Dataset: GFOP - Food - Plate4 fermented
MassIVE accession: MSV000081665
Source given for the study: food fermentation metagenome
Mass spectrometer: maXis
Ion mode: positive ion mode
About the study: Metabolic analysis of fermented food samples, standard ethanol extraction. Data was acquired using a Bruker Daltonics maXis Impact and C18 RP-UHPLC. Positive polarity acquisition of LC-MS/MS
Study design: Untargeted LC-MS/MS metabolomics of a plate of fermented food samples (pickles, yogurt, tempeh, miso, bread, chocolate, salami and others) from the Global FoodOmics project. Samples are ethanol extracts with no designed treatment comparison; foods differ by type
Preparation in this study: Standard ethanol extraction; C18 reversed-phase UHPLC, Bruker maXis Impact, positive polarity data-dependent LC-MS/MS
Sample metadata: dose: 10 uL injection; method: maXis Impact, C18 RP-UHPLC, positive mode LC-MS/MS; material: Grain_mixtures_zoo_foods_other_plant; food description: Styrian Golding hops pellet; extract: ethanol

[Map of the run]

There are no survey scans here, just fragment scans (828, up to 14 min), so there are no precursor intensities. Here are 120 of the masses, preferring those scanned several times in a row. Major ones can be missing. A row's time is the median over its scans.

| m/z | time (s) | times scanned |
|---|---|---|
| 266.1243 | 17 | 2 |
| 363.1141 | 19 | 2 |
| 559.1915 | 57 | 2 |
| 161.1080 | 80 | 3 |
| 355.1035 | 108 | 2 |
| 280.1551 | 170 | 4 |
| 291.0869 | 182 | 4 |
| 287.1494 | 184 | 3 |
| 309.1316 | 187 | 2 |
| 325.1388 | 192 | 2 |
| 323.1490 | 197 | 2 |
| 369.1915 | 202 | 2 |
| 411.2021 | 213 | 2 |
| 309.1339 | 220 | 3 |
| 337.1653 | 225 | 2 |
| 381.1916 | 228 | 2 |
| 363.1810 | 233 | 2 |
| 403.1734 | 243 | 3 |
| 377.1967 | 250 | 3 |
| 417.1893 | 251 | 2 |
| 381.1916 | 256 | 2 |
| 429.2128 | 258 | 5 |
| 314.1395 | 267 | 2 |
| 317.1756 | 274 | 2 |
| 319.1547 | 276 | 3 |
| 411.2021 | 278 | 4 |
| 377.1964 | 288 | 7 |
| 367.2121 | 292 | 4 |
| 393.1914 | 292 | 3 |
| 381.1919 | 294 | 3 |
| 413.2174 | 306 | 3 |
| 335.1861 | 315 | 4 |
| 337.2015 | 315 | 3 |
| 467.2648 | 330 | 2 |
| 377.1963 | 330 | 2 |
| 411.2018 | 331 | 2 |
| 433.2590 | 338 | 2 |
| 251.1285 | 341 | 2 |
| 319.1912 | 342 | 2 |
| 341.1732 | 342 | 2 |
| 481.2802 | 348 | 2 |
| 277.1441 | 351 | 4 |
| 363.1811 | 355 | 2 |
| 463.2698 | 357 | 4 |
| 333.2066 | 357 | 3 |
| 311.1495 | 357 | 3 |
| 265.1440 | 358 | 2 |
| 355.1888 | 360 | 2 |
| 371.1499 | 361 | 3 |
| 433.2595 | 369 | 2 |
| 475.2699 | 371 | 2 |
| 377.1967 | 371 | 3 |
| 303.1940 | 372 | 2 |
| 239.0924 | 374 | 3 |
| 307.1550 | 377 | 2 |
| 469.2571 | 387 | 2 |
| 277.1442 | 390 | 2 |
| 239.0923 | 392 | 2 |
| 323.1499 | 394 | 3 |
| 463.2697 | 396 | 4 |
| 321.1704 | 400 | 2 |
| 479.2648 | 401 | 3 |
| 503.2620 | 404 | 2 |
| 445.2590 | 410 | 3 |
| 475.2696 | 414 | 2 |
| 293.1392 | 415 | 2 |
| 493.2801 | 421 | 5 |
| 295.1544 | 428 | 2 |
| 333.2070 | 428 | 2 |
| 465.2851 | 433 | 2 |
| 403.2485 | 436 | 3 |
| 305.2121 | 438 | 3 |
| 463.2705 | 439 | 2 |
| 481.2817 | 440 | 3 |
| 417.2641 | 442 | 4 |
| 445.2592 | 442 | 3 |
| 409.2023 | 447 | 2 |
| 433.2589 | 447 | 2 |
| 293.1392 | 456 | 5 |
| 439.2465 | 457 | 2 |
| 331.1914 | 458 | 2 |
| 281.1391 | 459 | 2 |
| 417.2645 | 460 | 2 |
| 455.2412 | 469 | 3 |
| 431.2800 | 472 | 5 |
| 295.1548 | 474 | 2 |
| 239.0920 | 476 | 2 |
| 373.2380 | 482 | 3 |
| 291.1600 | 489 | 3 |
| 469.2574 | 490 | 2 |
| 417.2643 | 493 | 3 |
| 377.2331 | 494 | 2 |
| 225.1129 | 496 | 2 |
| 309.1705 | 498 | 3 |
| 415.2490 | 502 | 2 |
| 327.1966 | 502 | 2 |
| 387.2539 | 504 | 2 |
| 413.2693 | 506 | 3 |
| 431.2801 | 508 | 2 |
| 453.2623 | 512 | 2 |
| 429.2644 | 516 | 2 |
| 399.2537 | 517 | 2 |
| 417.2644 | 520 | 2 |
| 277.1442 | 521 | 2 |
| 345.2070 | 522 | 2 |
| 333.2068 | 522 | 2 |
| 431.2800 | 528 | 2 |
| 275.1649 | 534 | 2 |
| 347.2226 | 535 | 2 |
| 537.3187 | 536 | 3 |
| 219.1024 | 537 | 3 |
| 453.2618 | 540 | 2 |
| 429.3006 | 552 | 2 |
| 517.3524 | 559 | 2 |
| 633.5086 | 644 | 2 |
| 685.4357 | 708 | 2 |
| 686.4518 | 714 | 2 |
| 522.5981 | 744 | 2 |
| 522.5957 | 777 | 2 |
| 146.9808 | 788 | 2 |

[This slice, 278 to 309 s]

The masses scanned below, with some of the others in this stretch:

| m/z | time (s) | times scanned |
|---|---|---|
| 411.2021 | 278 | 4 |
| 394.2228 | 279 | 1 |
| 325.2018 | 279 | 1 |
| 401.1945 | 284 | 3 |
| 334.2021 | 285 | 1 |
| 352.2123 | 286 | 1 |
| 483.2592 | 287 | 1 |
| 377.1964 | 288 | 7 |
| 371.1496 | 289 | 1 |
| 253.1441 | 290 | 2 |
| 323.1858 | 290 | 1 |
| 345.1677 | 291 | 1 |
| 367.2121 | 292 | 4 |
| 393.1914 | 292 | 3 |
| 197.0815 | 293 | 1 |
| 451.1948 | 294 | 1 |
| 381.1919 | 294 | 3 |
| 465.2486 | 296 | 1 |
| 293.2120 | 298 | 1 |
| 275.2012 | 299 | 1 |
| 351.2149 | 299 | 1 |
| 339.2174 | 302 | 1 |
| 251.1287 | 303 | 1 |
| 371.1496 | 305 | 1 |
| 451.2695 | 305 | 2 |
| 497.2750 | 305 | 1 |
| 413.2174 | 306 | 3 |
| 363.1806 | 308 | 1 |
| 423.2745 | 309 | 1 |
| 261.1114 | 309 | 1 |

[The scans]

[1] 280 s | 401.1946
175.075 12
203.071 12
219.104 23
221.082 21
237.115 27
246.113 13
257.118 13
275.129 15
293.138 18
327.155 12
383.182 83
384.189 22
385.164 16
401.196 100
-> Ion formula probably C21H30NaO6+.
Peak formulas, by exact mass:
175.075 C9H12NaO2+
203.071 C12H11O3+
219.104 C13H15O3+
221.082 C12H13O4+
257.118 C16H17O3+
275.129 C16H19O4+
293.138 C14H22NaO5+
385.164 C20H26NaO6+
401.196 C21H30NaO6+ (precursor)

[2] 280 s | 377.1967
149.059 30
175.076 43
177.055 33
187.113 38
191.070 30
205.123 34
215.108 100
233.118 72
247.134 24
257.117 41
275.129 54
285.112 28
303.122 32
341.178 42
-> C21H29O6+; most likely C21H28O6 as [M+H]+. No structure assigned.
Peak formulas, by exact mass:
175.076 C11H11O2+
177.055 C10H9O3+
187.113 C13H15O+
205.123 C13H17O2+
215.108 C14H15O2+
233.118 C14H17O3+
247.134 C15H19O3+
257.117 C16H17O3+
275.129 C16H19O4+
341.178 C21H25O4+

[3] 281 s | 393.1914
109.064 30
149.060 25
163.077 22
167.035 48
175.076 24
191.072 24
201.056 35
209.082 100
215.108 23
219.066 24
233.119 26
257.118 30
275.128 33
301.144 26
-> Ion formula probably C21H29O7+.
Peak formulas, by exact mass:
109.064 C7H9O+
149.060 C9H9O2+
163.077 C10H11O2+
167.035 C8H7O4+
175.076 C11H11O2+
191.072 C11H11O3+
201.056 C12H9O3+
209.082 C11H13O4+
215.108 C14H15O2+
219.066 C12H11O4+
233.119 C14H17O3+
257.118 C16H17O3+
275.128 C16H19O4+
301.144 C18H21O4+

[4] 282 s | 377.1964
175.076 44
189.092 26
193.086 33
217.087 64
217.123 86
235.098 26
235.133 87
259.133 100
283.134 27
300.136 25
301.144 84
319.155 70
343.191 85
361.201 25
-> C21H29O6+; most likely C21H28O6 as [M+H]+. No structure assigned.
Peak formulas, by exact mass:
175.076 C11H11O2+
189.092 C12H13O2+
193.086 C11H13O3+
217.087 C13H13O3+
217.123 C14H17O2+
235.098 C13H15O4+
235.133 C14H19O3+
259.133 C16H19O3+
283.134 C18H19O3+
300.136 C18H20O4+•
301.144 C18H21O4+
319.155 C18H23O5+

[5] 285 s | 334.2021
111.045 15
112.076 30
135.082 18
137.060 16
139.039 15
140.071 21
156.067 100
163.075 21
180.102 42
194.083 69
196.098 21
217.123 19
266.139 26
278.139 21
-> C19H28NO4+; most likely C19H27NO4 as [M+H]+. No structure assigned.
Peak formulas, by exact mass:
111.045 C6H7O2+
112.076 C6H10NO+
135.082 C9H11O+
137.060 C8H9O2+
139.039 C7H7O3+
140.071 C7H10NO2+
156.067 C7H10NO3+
163.075 C10H11O2+
180.102 C10H14NO2+
194.083 C10H12NO3+
196.098 C10H14NO3+
217.123 C14H17O2+
266.139 C14H20NO4+
278.139 C15H20NO4+

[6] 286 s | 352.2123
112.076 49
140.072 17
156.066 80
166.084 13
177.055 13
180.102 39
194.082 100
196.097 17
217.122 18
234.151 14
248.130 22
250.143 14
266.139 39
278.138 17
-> Ion formula probably C19H30NO5+. Another ion of the same compound would help confirm this.
Peak formulas, by exact mass:
112.076 C6H10NO+
140.072 C7H10NO2+
156.066 C7H10NO3+
177.055 C10H9O3+
194.082 C10H12NO3+
217.122 C14H17O2+
234.151 C14H20NO2+
248.130 C14H18NO3+
266.139 C14H20NO4+

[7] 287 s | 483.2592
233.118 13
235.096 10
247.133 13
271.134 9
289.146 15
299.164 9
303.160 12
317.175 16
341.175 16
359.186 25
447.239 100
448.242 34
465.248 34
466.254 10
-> Losses from the precursor: H2O to 465.248, 2 H2O to 447.239.

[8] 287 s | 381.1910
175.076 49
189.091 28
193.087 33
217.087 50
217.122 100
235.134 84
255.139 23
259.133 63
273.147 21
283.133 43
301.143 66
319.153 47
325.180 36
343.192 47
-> Ion formula probably C20H29O7+.
Peak formulas, by exact mass:
175.076 C11H11O2+
189.091 C12H13O2+
193.087 C11H13O3+
217.087 C13H13O3+
217.122 C14H17O2+
235.134 C14H19O3+
255.139 C17H19O2+
283.133 C18H19O3+

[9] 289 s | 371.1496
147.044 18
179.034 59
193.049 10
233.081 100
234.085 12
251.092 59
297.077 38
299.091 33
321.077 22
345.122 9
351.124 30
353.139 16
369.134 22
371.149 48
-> C21H23O6+; most likely C21H22O6 as [M+H]+. No structure assigned.
Peak formulas, by exact mass:
147.044 C9H7O2+
179.034 C9H7O4+
233.081 C13H13O4+
251.092 C13H15O5+
297.077 C17H13O5+
299.091 C17H15O5+
353.139 C21H21O5+
371.149 C21H23O6+ (precursor)

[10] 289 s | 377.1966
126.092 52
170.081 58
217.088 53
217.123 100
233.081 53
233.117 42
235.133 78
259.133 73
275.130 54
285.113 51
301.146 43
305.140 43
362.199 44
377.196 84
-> C21H29O6+; most likely C21H28O6 as [M+H]+. No structure assigned.
Peak formulas, by exact mass:
217.088 C13H13O3+
217.123 C14H17O2+
233.081 C13H13O4+
233.117 C14H17O3+
235.133 C14H19O3+
275.130 C16H19O4+
301.146 C18H21O4+
305.140 C17H21O5+
377.196 C21H29O6+ (precursor)

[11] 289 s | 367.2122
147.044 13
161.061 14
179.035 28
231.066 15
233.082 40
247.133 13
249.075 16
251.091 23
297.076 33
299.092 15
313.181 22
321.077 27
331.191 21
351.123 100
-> Ion formula probably C20H31O6+. Much of the strong signal is not assigned to this ion.

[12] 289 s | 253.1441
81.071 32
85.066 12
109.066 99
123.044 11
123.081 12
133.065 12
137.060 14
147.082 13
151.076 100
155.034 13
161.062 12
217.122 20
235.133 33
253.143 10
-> The ion is C14H21O4+.
Peak formulas, by exact mass:
85.066 C5H9O+
109.066 C7H9O+
123.044 C7H7O2+
123.081 C8H11O+
133.065 C9H9O+
137.060 C8H9O2+
147.082 C10H11O+
151.076 C9H11O2+
155.034 C7H7O4+
217.122 C14H17O2+
235.133 C14H19O3+
253.143 C14H21O4+ (precursor)

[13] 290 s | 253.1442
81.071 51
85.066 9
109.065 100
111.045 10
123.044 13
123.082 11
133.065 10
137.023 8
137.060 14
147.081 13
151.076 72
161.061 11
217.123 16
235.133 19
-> The ion is C14H21O4+.
Peak formulas, by exact mass:
81.071 C6H9+
85.066 C5H9O+
109.065 C7H9O+
111.045 C6H7O2+
123.082 C8H11O+
133.065 C9H9O+
137.060 C8H9O2+
147.081 C10H11O+
151.076 C9H11O2+
217.123 C14H17O2+
235.133 C14H19O3+

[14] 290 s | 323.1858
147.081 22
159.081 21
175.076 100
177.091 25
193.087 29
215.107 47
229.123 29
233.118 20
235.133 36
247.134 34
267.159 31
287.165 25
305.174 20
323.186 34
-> C18H27O5+; most likely C18H26O5 as [M+H]+. No structure assigned.
Peak formulas, by exact mass:
147.081 C10H11O+
159.081 C11H11O+
175.076 C11H11O2+
177.091 C11H13O2+
193.087 C11H13O3+
229.123 C15H17O2+
233.118 C14H17O3+
235.133 C14H19O3+
247.134 C15H19O3+
267.159 C15H23O4+
287.165 C18H23O3+
323.186 C18H27O5+ (precursor)

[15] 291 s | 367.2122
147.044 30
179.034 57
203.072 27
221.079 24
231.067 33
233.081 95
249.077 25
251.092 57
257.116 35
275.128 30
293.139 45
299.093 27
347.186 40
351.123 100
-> Ion formula probably C20H31O6+.

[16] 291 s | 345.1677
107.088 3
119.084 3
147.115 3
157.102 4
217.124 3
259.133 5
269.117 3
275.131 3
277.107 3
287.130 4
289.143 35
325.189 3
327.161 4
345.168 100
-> Comes out with scan 14, and the two masses fit one molecule, C18H26O5, as [M+H]+ there and [M+Na]+ here. So this ion is probably C18H26NaO5+.
Peak formulas, by exact mass:
157.102 C12H13+
217.124 C14H17O2+
259.133 C14H20NaO3+
289.143 C15H22NaO4+
345.168 C18H26NaO5+ (precursor)

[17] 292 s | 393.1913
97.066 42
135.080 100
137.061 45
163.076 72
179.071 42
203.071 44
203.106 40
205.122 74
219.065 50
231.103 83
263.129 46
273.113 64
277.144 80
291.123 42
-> C21H29O7+; most likely C21H28O7 as [M+H]+. No structure assigned.
Peak formulas, by exact mass:
97.066 C6H9O+
135.080 C9H11O+
137.061 C8H9O2+
163.076 C10H11O2+
179.071 C10H11O3+
203.071 C12H11O3+
205.122 C13H17O2+
219.065 C12H11O4+
231.103 C14H15O3+
263.129 C15H19O4+
273.113 C16H17O4+
277.144 C16H21O4+
291.123 C16H19O5+

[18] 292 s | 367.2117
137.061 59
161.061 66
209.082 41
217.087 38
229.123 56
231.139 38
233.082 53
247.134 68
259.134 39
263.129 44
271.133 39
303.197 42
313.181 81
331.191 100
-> C20H31O6+; most likely C20H30O6 as [M+H]+. No structure assigned.
Peak formulas, by exact mass:
137.061 C8H9O2+
161.061 C10H9O2+
209.082 C11H13O4+
231.139 C15H19O2+
247.134 C15H19O3+
263.129 C15H19O4+
271.133 C17H19O3+
303.197 C19H27O3+
313.181 C20H25O3+
331.191 C20H27O4+

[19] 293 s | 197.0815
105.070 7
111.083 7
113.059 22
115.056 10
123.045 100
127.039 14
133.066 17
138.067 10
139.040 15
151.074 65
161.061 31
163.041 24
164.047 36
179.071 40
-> Losses from the precursor: H2O to 179.071, 2 H2O to 161.061, CH2O2 + H2O to 133.066. Low-mass fragments fit 139.040 C7H7O3+, 138.067 C6H8N3O+, 123.045 C7H7O2+, 105.070 C8H9+.

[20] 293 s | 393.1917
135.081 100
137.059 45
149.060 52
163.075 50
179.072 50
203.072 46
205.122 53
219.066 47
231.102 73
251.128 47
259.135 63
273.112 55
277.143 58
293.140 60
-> C21H29O7+; most likely C21H28O7 as [M+H]+. No structure assigned.
Peak formulas, by exact mass:
135.081 C9H11O+
149.060 C9H9O2+
179.072 C10H11O3+
203.072 C12H11O3+
219.066 C12H11O4+
231.102 C14H15O3+
251.128 C14H19O4+
259.135 C16H19O3+
273.112 C16H17O4+
293.140 C16H21O5+

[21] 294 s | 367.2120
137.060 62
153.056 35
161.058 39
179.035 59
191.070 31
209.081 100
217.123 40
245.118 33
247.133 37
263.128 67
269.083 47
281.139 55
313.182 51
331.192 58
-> C20H31O6+; most likely C20H30O6 as [M+H]+. No structure assigned.
Peak formulas, by exact mass:
137.060 C8H9O2+
153.056 C8H9O3+
179.035 C9H7O4+
217.123 C14H17O2+
247.133 C15H19O3+
263.128 C15H19O4+
281.139 C15H21O5+
313.182 C20H25O3+
331.192 C20H27O4+

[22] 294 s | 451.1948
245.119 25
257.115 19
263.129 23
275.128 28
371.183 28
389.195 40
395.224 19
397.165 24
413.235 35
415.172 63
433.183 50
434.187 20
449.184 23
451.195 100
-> Ion formula probably C21H32NaO9+.
Peak formulas, by exact mass:
245.119 C15H17O3+
257.115 C14H18NaO3+
263.129 C15H19O4+
275.128 C14H20NaO4+
371.183 C20H28NaO5+
389.195 C20H30NaO6+
433.183 C21H30NaO8+
451.195 C21H32NaO9+ (precursor)

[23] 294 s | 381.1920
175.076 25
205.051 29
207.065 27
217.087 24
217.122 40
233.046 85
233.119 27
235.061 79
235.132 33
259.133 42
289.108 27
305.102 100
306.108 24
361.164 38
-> C20H29O7+; most likely C20H28O7 as [M+H]+. No structure assigned.
Peak formulas, by exact mass:
175.076 C11H11O2+
205.051 C11H9O4+
207.065 C11H11O4+
217.087 C13H13O3+
233.119 C14H17O3+
235.061 C12H11O5+
259.133 C16H19O3+

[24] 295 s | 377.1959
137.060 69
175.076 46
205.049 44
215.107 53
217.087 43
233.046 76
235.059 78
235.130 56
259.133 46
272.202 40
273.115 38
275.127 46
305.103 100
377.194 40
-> C21H29O6+; most likely C21H28O6 as [M+H]+. No structure assigned. This scan alone may not settle the call.
Peak formulas, by exact mass:
137.060 C8H9O2+
175.076 C11H11O2+
215.107 C14H15O2+
217.087 C13H13O3+
233.046 C12H9O5+
259.133 C16H19O3+
305.103 C16H17O6+
377.194 C21H29O6+ (precursor)

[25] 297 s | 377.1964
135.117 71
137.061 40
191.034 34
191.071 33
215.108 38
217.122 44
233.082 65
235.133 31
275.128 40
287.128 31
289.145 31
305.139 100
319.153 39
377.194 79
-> Low-mass fragments fit 137.061 C8H9O2+.

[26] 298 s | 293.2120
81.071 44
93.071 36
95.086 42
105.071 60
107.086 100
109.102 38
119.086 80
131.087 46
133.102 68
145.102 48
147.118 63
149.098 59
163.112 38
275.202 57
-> The ion is C18H29O3+. Likely class: Fatty Acyls.
Peak formulas, by exact mass:
81.071 C6H9+
95.086 C7H11+
105.071 C8H9+
107.086 C8H11+
109.102 C8H13+
119.086 C9H11+
131.087 C10H11+
133.102 C10H13+
145.102 C11H13+
147.118 C11H15+
163.112 C11H15O+
275.202 C18H27O2+

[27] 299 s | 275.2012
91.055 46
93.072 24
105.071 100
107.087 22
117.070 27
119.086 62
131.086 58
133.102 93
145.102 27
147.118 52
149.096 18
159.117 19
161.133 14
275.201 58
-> The ion is C18H27O2+. Likely class: Fatty Acyls.
Peak formulas, by exact mass:
91.055 C7H7+
105.071 C8H9+
107.087 C8H11+
117.070 C9H9+
119.086 C9H11+
131.086 C10H11+
133.102 C10H13+
145.102 C11H13+
147.118 C11H15+
149.096 C10H13O+
159.117 C12H15+
161.133 C12H17+
275.201 C18H27O2+ (precursor)

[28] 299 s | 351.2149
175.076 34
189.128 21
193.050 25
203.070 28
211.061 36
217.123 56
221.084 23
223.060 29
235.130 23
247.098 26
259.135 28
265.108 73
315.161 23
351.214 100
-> No annotation.

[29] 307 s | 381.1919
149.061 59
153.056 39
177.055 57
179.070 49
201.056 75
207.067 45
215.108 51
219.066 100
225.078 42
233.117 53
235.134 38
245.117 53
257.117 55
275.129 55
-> C20H29O7+; most likely C20H28O7 as [M+H]+. No structure assigned.
Chance of each structure for C20H28O7 [M+H]+:
CC(C)=CCC1(O)C(=O)C(C(=O)C(C)C)=C(O)C1(O)C(=O)C=CC(C)(C)O, p=0.09
CC(C)=CC1C(=O)C2(O)C(O)=C(C(=O)C(C)C)C(=O)C2(O)CC1C(C)(C)O, p=0.04
CC(C)=CC1OC(C)(C)C2CC3(O)C(=O)C(C(=O)C(C)C)=C(O)C3(O)C12O, p=0.03
other, p=0.84
Peak formulas, by exact mass:
149.061 C9H9O2+
153.056 C8H9O3+
177.055 C10H9O3+
201.056 C12H9O3+
207.067 C11H11O4+
215.108 C14H15O2+
219.066 C12H11O4+
225.078 C11H13O5+
233.117 C14H17O3+
235.134 C14H19O3+
245.117 C15H17O3+
275.129 C16H19O4+

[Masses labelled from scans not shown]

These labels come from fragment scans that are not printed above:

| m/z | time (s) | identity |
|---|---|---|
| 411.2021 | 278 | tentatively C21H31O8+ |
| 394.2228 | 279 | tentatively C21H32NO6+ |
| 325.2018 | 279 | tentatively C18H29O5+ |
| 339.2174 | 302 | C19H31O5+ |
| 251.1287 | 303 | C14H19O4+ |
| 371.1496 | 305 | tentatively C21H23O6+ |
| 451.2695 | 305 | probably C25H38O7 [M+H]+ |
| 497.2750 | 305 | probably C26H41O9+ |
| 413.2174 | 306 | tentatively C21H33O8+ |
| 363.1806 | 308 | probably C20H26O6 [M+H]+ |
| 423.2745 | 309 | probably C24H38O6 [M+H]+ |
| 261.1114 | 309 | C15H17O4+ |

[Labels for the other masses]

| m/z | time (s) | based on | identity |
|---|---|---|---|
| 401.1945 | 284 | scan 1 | tentatively C21H30NaO6+ |
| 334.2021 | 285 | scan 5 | probably C19H27NO4 [M+H]+ |
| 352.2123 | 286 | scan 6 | tentatively C19H30NO5+ |
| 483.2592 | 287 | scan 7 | unknown |
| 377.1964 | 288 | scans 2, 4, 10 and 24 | probably C21H28O6 [M+H]+ |
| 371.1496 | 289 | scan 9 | probably C21H22O6 [M+H]+ |
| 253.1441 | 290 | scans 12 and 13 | C14H21O4+ |
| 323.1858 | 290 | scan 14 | probably C18H26O5 [M+H]+ |
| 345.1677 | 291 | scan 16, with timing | probably [M+Na]+ of the molecule that gives 323.1858 (C18H26O5) |
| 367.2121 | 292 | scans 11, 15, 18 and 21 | probably C20H30O6 [M+H]+ |
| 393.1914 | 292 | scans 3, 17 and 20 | probably C21H28O7 [M+H]+ |
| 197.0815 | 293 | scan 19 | unknown |
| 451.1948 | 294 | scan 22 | tentatively C21H32NaO9+ |
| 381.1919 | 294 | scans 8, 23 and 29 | probably C20H28O7 [M+H]+ |
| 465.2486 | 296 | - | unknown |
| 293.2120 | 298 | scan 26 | C18H29O3+ |
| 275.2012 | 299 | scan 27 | C18H27O2+ |
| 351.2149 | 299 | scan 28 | unknown |

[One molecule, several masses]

- At 290 s, 2 masses probably come from one molecule, C18H26O5: 323.1858 [M+H]+ and 345.1677 [M+Na]+.